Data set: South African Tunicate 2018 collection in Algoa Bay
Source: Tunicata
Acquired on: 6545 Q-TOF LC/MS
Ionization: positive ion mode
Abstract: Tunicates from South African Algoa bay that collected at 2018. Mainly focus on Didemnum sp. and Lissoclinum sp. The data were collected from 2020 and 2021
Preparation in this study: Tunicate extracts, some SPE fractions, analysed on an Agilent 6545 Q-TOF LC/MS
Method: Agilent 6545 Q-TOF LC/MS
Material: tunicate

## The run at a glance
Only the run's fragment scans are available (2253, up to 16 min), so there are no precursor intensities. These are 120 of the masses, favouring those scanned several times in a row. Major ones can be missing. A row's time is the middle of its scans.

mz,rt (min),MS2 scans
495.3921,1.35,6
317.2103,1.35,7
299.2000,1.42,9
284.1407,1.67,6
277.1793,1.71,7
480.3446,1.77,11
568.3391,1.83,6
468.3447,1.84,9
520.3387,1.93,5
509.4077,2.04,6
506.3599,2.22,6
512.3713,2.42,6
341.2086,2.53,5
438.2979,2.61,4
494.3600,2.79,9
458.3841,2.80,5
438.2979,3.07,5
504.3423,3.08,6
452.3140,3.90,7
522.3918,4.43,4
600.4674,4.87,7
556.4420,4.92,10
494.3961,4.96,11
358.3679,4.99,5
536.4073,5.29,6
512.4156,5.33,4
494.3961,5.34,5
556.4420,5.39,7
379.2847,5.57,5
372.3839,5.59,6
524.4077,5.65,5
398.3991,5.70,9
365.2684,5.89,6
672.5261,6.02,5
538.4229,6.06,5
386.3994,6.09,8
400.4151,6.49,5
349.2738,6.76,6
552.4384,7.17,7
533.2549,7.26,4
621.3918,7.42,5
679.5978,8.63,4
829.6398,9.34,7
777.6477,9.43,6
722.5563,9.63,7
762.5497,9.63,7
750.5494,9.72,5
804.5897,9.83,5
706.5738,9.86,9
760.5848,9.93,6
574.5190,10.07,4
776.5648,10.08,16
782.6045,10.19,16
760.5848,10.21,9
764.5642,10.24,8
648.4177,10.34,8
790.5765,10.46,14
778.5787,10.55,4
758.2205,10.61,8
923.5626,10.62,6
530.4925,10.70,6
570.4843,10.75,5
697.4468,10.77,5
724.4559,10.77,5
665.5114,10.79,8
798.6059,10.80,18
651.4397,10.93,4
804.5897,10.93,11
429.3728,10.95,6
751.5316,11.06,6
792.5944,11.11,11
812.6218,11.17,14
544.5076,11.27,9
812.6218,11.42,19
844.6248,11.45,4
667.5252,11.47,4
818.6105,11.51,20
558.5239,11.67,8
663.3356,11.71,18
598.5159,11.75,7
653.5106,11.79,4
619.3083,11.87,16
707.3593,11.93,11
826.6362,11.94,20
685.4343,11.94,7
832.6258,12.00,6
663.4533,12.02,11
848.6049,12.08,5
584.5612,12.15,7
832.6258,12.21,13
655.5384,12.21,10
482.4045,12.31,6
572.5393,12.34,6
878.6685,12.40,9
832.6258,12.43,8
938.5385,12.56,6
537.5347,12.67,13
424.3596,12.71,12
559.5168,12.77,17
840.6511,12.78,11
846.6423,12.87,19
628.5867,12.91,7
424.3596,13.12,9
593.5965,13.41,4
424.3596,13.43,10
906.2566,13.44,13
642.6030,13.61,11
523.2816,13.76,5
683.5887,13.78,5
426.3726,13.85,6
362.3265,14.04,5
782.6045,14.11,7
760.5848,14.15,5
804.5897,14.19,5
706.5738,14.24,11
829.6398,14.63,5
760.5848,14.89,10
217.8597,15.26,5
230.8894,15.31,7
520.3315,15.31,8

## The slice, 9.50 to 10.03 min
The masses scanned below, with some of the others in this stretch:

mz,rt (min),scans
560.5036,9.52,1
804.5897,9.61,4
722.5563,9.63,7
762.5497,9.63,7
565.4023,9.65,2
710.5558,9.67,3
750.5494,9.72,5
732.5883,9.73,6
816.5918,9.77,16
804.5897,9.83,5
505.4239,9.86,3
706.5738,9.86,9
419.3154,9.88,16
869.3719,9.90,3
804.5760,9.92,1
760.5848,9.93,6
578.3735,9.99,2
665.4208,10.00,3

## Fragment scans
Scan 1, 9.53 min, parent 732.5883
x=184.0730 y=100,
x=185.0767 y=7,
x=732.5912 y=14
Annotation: Level 3: PC O-33:1 | C41H82NO7P | [M+H]+.
Fragment ions: 184.0730 C5H15NO4P+; 732.5912 C41H83NO7P+ (precursor)

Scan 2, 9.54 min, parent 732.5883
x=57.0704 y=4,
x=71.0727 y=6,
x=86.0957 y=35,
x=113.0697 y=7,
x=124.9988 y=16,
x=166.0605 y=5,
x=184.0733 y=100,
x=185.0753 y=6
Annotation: Lipid: PC O-33:1 (C41H82NO7P, [M+H]+). Only the total of carbons and double bonds is known.
Fragment ions: 57.0704 C4H9+; 86.0957 C5H12N+; 124.9988 C2H6O4P+; 184.0733 C5H15NO4P+

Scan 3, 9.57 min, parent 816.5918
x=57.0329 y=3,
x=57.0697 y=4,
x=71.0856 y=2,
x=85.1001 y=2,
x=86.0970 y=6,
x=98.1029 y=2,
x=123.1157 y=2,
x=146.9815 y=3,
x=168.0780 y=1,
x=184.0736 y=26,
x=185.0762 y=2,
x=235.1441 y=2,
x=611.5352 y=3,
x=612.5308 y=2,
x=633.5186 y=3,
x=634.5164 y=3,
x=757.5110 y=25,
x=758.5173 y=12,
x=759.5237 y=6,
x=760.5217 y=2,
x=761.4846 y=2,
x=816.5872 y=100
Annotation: Tentative composition C46H84NNaO7P+. Estimated probability 0.66. Class: Glycerophospholipids.
Fragment ions: 57.0329 C3H5O+; 57.0697 C4H9+; 71.0856 C5H11+; 85.1001 C6H13+; 86.0970 C5H12N+; 123.1157 C9H15+; 146.9815 C2H5NaO4P+; 757.5110 C43H75NaO7P+ (loss of C3H9N); 759.5237 C43H77NaO7P+ (loss of C3H7N); 816.5872 C46H84NNaO7P+ (precursor)

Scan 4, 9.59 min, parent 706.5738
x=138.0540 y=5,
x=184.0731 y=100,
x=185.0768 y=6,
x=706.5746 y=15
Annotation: [M+H]+ of PC O-31:0, C39H80NO7P (rule-based lipid annotation).
Fragment ions: 138.0540 C7H8NO2+; 184.0731 C5H15NO4P+; 706.5746 C39H81NO7P+ (precursor)

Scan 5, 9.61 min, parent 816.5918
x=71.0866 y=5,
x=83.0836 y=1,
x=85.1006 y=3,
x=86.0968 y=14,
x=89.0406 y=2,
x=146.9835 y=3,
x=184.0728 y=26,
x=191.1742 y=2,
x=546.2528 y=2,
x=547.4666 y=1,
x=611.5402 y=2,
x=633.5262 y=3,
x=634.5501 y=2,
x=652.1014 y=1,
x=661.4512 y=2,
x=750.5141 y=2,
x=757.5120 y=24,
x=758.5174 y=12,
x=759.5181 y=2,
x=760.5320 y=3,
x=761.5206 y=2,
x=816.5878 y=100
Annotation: Tentative composition C46H84NNaO7P+. Estimated probability 0.66. Class: Glycerophospholipids.
Fragment ions: 85.1006 C6H13+; 86.0968 C5H12N+; 146.9835 C4H4O4P+; 547.4666 C33H64NaO4+; 661.4512 C37H67NaO6P+; 757.5120 C43H75NaO7P+ (loss of C3H9N); 758.5174 C43H76NaO7P+•; 760.5320 C43H78NaO7P+•; 816.5878 C46H84NNaO7P+ (precursor)

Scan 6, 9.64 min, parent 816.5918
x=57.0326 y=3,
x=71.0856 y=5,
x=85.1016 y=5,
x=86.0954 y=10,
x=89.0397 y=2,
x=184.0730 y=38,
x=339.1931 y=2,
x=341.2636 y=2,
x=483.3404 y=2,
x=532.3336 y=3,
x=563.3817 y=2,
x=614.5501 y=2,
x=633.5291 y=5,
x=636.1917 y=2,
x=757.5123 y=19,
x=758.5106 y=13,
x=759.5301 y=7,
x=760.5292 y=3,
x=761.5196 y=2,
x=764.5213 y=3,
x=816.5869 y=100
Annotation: Tentative composition C46H84NNaO7P+. Estimated probability 0.66. Class: Glycerophospholipids.
Fragment ions: 57.0326 C3H5O+; 71.0856 C5H11+; 85.1016 C6H13+; 86.0954 C5H12N+; 341.2636 C18H38NaO4+; 532.3336 C25H52NNaO7P+; 614.5501 C40H72NO3+; 757.5123 C43H75NaO7P+ (loss of C3H9N); 758.5106 C42H74NNaO7P+ (loss of C4H10); 816.5869 C46H84NNaO7P+ (precursor)

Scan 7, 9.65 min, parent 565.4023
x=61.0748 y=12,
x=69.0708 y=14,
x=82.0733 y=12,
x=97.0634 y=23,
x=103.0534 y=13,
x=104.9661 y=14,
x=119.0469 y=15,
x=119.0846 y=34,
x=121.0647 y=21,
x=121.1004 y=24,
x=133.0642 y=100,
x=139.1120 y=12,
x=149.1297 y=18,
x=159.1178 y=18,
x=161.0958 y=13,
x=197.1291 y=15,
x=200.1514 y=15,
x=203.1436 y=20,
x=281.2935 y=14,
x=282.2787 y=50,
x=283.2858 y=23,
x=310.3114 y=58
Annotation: [M+H]+ of C40H52O2; a weak lead is Canthaxanthin (Euglenanone), CC(C=CC=C(C)C=CC1=C(C)C(=O)CCC1(C)C)=CC=CC=C(C)C=CC=C(C)C=CC1=C(C)C(=O)CCC1(C)C or something close to it.

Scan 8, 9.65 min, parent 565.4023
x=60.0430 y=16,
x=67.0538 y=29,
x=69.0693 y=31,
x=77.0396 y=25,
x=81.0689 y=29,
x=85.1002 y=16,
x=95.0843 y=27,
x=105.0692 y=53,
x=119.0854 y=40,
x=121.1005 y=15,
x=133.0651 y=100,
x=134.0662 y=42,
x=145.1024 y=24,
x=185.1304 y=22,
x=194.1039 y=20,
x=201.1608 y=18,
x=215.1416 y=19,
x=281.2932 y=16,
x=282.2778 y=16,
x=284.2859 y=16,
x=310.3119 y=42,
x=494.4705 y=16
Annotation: Tentatively Canthaxanthin (Euglenanone), CC(C=CC=C(C)C=CC1=C(C)C(=O)CCC1(C)C)=CC=CC=C(C)C=CC=C(C)C=CC1=C(C)C(=O)CCC1(C)C (C40H52O2, [M+H]+). Estimated probability 0.61. Class: Prenol lipids.
Fragment ions: 67.0538 C5H7+; 69.0693 C5H9+; 81.0689 C6H9+; 85.1002 C6H13+; 95.0843 C7H11+; 105.0692 C8H9+; 119.0854 C9H11+; 121.1005 C9H13+; 133.0651 C9H9O+; 215.1416 C15H19O+
Possible structures for C40H52O2 [M+H]+ (probability): Canthaxanthin (Euglenanone), CC(C=CC=C(C)C=CC1=C(C)C(=O)CCC1(C)C)=CC=CC=C(C)C=CC=C(C)C=CC1=C(C)C(=O)CCC1(C)C (0.61); not listed (0.39)

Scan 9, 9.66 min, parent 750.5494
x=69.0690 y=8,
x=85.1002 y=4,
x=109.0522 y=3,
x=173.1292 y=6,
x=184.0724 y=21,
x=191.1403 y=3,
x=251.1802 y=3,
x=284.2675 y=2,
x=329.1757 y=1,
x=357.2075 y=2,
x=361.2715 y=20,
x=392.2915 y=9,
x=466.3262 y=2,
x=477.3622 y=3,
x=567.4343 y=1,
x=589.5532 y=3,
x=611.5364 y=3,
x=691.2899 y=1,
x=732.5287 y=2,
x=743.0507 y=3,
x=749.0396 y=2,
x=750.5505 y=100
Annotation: Low-mass fragments fit 85.1002 C6H13+, 69.0690 C5H9+.

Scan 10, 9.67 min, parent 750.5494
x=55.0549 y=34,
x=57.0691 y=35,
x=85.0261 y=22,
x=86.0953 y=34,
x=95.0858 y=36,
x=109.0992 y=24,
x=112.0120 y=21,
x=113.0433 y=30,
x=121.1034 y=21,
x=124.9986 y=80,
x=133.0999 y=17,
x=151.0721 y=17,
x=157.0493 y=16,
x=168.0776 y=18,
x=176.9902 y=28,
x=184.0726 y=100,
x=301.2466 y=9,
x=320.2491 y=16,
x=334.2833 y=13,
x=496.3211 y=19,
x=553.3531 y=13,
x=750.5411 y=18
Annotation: Low-mass fragments fit 133.0999 C10H13+, 95.0858 C7H11+, 86.0953 C5H12N+, 57.0691 C4H9+, 55.0549 C4H7+. Formula candidates: C41H77NNaO9+ 0.12.

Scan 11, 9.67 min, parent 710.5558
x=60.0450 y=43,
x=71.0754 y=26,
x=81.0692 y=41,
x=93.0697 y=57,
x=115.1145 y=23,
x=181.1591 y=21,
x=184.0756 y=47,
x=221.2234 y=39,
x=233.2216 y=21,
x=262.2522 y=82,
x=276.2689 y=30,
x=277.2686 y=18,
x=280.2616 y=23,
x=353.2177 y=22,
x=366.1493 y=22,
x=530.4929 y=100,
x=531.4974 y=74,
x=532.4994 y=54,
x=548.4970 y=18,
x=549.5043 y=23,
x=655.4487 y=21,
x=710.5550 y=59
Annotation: Neutral losses: C6H12O6 to 530.4929. Formula candidates: C41H76NO8+ 0.68. If right, neutral C41H75NO8, [M+H]+. If C41H76NO8+: peaks explained: 549.5043 C39H65O+, 531.4974 C32H67O5+, 530.4929 C35H64NO2+, 353.2177 C16H33O8+, 280.2616 C18H34NO+, 276.2689 C19H34N+, 262.2522 C18H32N+, 184.0756 C12H10NO+, 181.1591 C12H21O+, 93.0697 C7H9+, 81.0692 C6H9+, 60.0450 C2H6NO+.

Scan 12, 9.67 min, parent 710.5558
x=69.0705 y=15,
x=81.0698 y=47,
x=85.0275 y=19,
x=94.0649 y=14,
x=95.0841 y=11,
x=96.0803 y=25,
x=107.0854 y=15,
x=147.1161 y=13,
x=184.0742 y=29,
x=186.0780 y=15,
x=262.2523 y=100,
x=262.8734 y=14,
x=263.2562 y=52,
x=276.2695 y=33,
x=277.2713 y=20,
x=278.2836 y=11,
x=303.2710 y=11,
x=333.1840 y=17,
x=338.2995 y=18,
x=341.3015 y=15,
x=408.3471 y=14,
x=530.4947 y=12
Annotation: Probably HexCer 35:3;O2, C41H75NO8, as [M+H]+. Estimated probability 0.75.
Fragment ions: 69.0705 C5H9+; 81.0698 C6H9+; 85.0275 C4H5O2+; 94.0649 C6H8N+; 96.0803 C6H10N+; 107.0854 C8H11+; 147.1161 C11H15+; 262.2523 C18H32N+; 278.2836 C19H36N+; 333.1840 C23H25O2+; 408.3471 C25H46NO3+; 530.4947 C35H64NO2+

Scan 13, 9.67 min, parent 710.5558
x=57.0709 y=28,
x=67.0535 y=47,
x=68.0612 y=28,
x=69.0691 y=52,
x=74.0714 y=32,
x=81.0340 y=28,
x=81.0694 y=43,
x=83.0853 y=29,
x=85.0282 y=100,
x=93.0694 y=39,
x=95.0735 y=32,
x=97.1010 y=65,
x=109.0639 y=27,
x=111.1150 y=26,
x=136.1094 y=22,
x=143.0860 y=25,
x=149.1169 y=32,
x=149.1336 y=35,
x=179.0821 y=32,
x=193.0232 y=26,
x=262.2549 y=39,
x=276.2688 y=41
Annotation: Tentative composition C41H76NO8+. Estimated probability 0.84.
Fragment ions: 67.0535 C5H7+; 69.0691 C5H9+; 81.0340 C5H5O+; 81.0694 C6H9+; 83.0853 C6H11+; 85.0282 C4H5O2+; 93.0694 C7H9+; 97.1010 C7H13+; 109.0639 C7H9O+; 143.0860 C11H11+; 149.1169 C7H17O3+; 276.2688 C19H34N+

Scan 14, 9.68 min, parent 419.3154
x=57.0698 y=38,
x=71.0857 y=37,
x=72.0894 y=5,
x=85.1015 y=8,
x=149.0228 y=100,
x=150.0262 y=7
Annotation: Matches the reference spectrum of Diisononyl phthalate. Formula C26H42O4, ion [M+H]+, structure c1(C(=O)OCCCCCCC(C)C)ccccc1C(=O)OCCCCCCC(C)C. A positional isomer or stereoisomer could give the same spectrum. Belongs to Benzenoids > Benzene and substituted derivatives.
Fragment ions: 57.0698 C4H9+; 71.0857 C5H11+; 85.1015 C6H13+; 149.0228 C8H5O3+

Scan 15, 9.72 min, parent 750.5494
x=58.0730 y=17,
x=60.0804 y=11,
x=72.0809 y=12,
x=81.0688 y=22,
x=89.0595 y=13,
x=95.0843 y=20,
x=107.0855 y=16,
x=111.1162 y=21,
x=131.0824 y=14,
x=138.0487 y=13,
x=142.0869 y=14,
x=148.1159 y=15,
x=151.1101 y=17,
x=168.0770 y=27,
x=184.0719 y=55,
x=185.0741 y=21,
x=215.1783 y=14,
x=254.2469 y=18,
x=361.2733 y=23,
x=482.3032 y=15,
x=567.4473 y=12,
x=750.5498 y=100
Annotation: Low-mass fragments fit 111.1162 C8H15+, 107.0855 C8H11+, 95.0843 C7H11+, 89.0595 C4H9O2+, 81.0688 C6H9+, 72.0809 C4H10N+, 60.0804 C3H10N+. Possible markers: 89.0595 (polyethylene glycol unit).

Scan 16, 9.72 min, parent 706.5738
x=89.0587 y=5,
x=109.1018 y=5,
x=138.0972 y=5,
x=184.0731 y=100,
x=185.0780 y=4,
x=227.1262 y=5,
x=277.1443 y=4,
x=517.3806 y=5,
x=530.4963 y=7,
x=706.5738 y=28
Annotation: ether phosphatidylcholine; PC O-31:0; C39H80NO7P; [M+H]+.
Fragment ions: 109.1018 C8H13+; 184.0731 C5H15NO4P+; 227.1262 C12H19O4+; 706.5738 C39H81NO7P+ (precursor)

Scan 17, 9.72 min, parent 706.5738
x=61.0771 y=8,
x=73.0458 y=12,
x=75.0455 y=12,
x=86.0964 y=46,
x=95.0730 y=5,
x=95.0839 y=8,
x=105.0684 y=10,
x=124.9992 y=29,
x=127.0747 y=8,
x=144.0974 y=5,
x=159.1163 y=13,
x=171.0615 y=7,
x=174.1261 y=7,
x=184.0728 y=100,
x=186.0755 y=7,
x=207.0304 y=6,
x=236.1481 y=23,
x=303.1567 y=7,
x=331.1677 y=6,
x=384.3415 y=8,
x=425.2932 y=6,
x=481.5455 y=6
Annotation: Lipid: PC O-31:0 (C39H80NO7P, [M+H]+).
Fragment ions: 86.0964 C5H12N+; 124.9992 C2H6O4P+; 127.0747 C7H11O2+; 159.1163 C12H15+; 184.0728 C5H15NO4P+

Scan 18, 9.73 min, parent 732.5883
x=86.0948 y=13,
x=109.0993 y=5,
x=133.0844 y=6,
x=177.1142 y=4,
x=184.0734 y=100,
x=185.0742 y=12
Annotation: [M+H]+ of PC O-33:1, C41H82NO7P (rule-based lipid annotation).
Fragment ions: 184.0734 C5H15NO4P+

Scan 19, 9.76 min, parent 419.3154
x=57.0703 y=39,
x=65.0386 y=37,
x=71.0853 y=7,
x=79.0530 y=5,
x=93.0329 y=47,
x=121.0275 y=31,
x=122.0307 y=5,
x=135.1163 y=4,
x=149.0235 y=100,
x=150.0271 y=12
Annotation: Putatively Diisononyl phthalate (C26H42O4, [M+H]+): CC(C)CCCCCCOC(=O)c1ccccc1C(=O)OCCCCCCC(C)C Isomers are not excluded. (Benzene and substituted derivatives).
Fragment ions: 57.0703 C4H9+; 65.0386 C5H5+; 71.0853 C5H11+; 93.0329 C6H5O+; 121.0275 C7H5O2+; 149.0235 C8H5O3+

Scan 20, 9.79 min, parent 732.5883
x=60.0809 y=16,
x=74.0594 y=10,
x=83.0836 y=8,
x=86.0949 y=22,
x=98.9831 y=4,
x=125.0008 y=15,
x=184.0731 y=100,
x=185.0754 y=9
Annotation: Lipid: PC O-33:1 (C41H82NO7P, [M+H]+).
Fragment ions: 60.0809 C3H10N+; 74.0594 C3H8NO+; 98.9831 H4O4P+; 184.0731 C5H15NO4P+

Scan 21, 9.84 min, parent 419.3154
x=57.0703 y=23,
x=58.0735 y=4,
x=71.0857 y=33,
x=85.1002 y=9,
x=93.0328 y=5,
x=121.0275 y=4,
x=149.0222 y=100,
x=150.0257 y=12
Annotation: [M+H]+ of Diisononyl phthalate (C26H42O4); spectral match. CC(C)CCCCCCOC(=O)c1ccccc1C(=O)OCCCCCCC(C)C The isomer Maxacalcitol (C=C1C(=CC=C2CCCC3(C)C2CCC3C(C)OCCC(C)(C)O)CC(O)CC1O) fits about as well. Compound class: Benzenoids / Benzene and substituted derivatives.
Fragment ions: 57.0703 C4H9+; 71.0857 C5H11+; 85.1002 C6H13+; 93.0328 C6H5O+; 121.0275 C7H5O2+; 149.0222 C8H5O3+

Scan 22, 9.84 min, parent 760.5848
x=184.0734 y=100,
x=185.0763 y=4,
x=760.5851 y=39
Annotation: Lipid: PC 34:1 (C42H82NO8P, [M+H]+).
Fragment ions: 184.0734 C5H15NO4P+; 760.5851 C42H83NO8P+ (precursor)

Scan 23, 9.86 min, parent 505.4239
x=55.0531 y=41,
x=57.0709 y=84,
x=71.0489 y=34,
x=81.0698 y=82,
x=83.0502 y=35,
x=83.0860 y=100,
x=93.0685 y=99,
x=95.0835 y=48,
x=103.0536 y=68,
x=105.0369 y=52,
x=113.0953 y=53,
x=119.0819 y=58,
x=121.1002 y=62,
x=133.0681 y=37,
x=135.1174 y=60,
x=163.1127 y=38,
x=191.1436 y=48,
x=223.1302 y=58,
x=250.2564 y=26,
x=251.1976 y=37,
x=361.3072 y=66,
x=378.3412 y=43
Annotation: Tentative composition C32H57O4+. This scan alone may not settle the call.

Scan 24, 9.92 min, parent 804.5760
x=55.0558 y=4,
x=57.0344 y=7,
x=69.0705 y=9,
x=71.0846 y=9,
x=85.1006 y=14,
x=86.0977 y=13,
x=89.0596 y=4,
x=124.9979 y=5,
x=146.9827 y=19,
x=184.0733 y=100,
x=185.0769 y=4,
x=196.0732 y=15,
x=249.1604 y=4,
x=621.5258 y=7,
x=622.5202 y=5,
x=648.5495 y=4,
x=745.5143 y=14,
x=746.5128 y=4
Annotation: Likely formula C43H82NO10P ([M+H]+, ion C43H83NO10P+). Estimated probability 0.83. Class: Glycerophospholipids.
Fragment ions: 69.0705 C5H9+; 71.0846 C5H11+; 85.1006 C6H13+; 184.0733 C5H15NO4P+; 196.0732 C6H15NO4P+; 249.1604 C12H26O3P+; 648.5495 C40H75NO3P+

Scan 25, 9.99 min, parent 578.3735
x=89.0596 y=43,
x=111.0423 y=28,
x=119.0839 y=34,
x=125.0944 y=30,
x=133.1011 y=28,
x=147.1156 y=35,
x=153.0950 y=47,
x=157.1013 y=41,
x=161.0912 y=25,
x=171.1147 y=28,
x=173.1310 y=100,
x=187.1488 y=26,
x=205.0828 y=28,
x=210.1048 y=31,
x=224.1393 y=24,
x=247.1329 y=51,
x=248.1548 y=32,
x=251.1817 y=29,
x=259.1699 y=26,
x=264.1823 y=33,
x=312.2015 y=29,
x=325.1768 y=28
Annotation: Low-mass fragments fit 161.0912 C6H13N2O3+, 157.1013 C12H13+, 147.1156 C11H15+, 133.1011 C10H13+, 89.0596 C4H9O2+. Possible markers: 89.0596 (polyethylene glycol unit).

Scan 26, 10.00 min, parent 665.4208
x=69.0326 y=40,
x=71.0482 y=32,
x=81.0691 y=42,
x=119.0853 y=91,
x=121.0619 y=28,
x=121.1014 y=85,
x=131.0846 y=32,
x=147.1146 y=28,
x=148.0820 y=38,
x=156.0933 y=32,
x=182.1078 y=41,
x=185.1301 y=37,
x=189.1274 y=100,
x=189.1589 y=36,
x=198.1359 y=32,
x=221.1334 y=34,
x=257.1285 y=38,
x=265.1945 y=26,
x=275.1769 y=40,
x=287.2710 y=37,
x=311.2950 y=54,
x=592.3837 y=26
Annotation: Low-mass fragments fit 131.0846 C10H11+, 121.1014 C9H13+, 119.0853 C9H11+, 81.0691 C6H9+.

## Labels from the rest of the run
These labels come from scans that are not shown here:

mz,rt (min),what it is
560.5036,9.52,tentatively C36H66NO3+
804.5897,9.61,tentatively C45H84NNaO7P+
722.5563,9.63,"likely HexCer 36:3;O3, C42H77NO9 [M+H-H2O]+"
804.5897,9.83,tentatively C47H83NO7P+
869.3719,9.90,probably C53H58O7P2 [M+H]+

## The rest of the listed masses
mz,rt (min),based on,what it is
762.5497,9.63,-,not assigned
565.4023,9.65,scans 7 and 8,"tentatively Canthaxanthin (Euglenanone) or an isomer, C40H52O2 [M+H]+"
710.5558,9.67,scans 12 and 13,"likely HexCer 35:3;O2, C41H75NO8 [M+H]+"
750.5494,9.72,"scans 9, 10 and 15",not assigned
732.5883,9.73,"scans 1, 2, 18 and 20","PC O-33:1, C41H82NO7P [M+H]+"
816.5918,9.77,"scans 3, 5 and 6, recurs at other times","tentatively C46H84NNaO7P+ (perhaps background, or a peak's tail)"
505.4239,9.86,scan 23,tentatively C32H57O4+
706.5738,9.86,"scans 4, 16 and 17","PC O-31:0, C39H80NO7P [M+H]+"
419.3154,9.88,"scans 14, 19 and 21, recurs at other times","putatively Diisononyl phthalate or an isomer, C26H42O4 [M+H]+, usually a lab contaminant (perhaps background, or a peak's tail)"
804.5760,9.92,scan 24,probably C43H82NO10P [M+H]+
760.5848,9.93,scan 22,"PC 34:1, C42H82NO8P [M+H]+"
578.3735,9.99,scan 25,not assigned
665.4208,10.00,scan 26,not assigned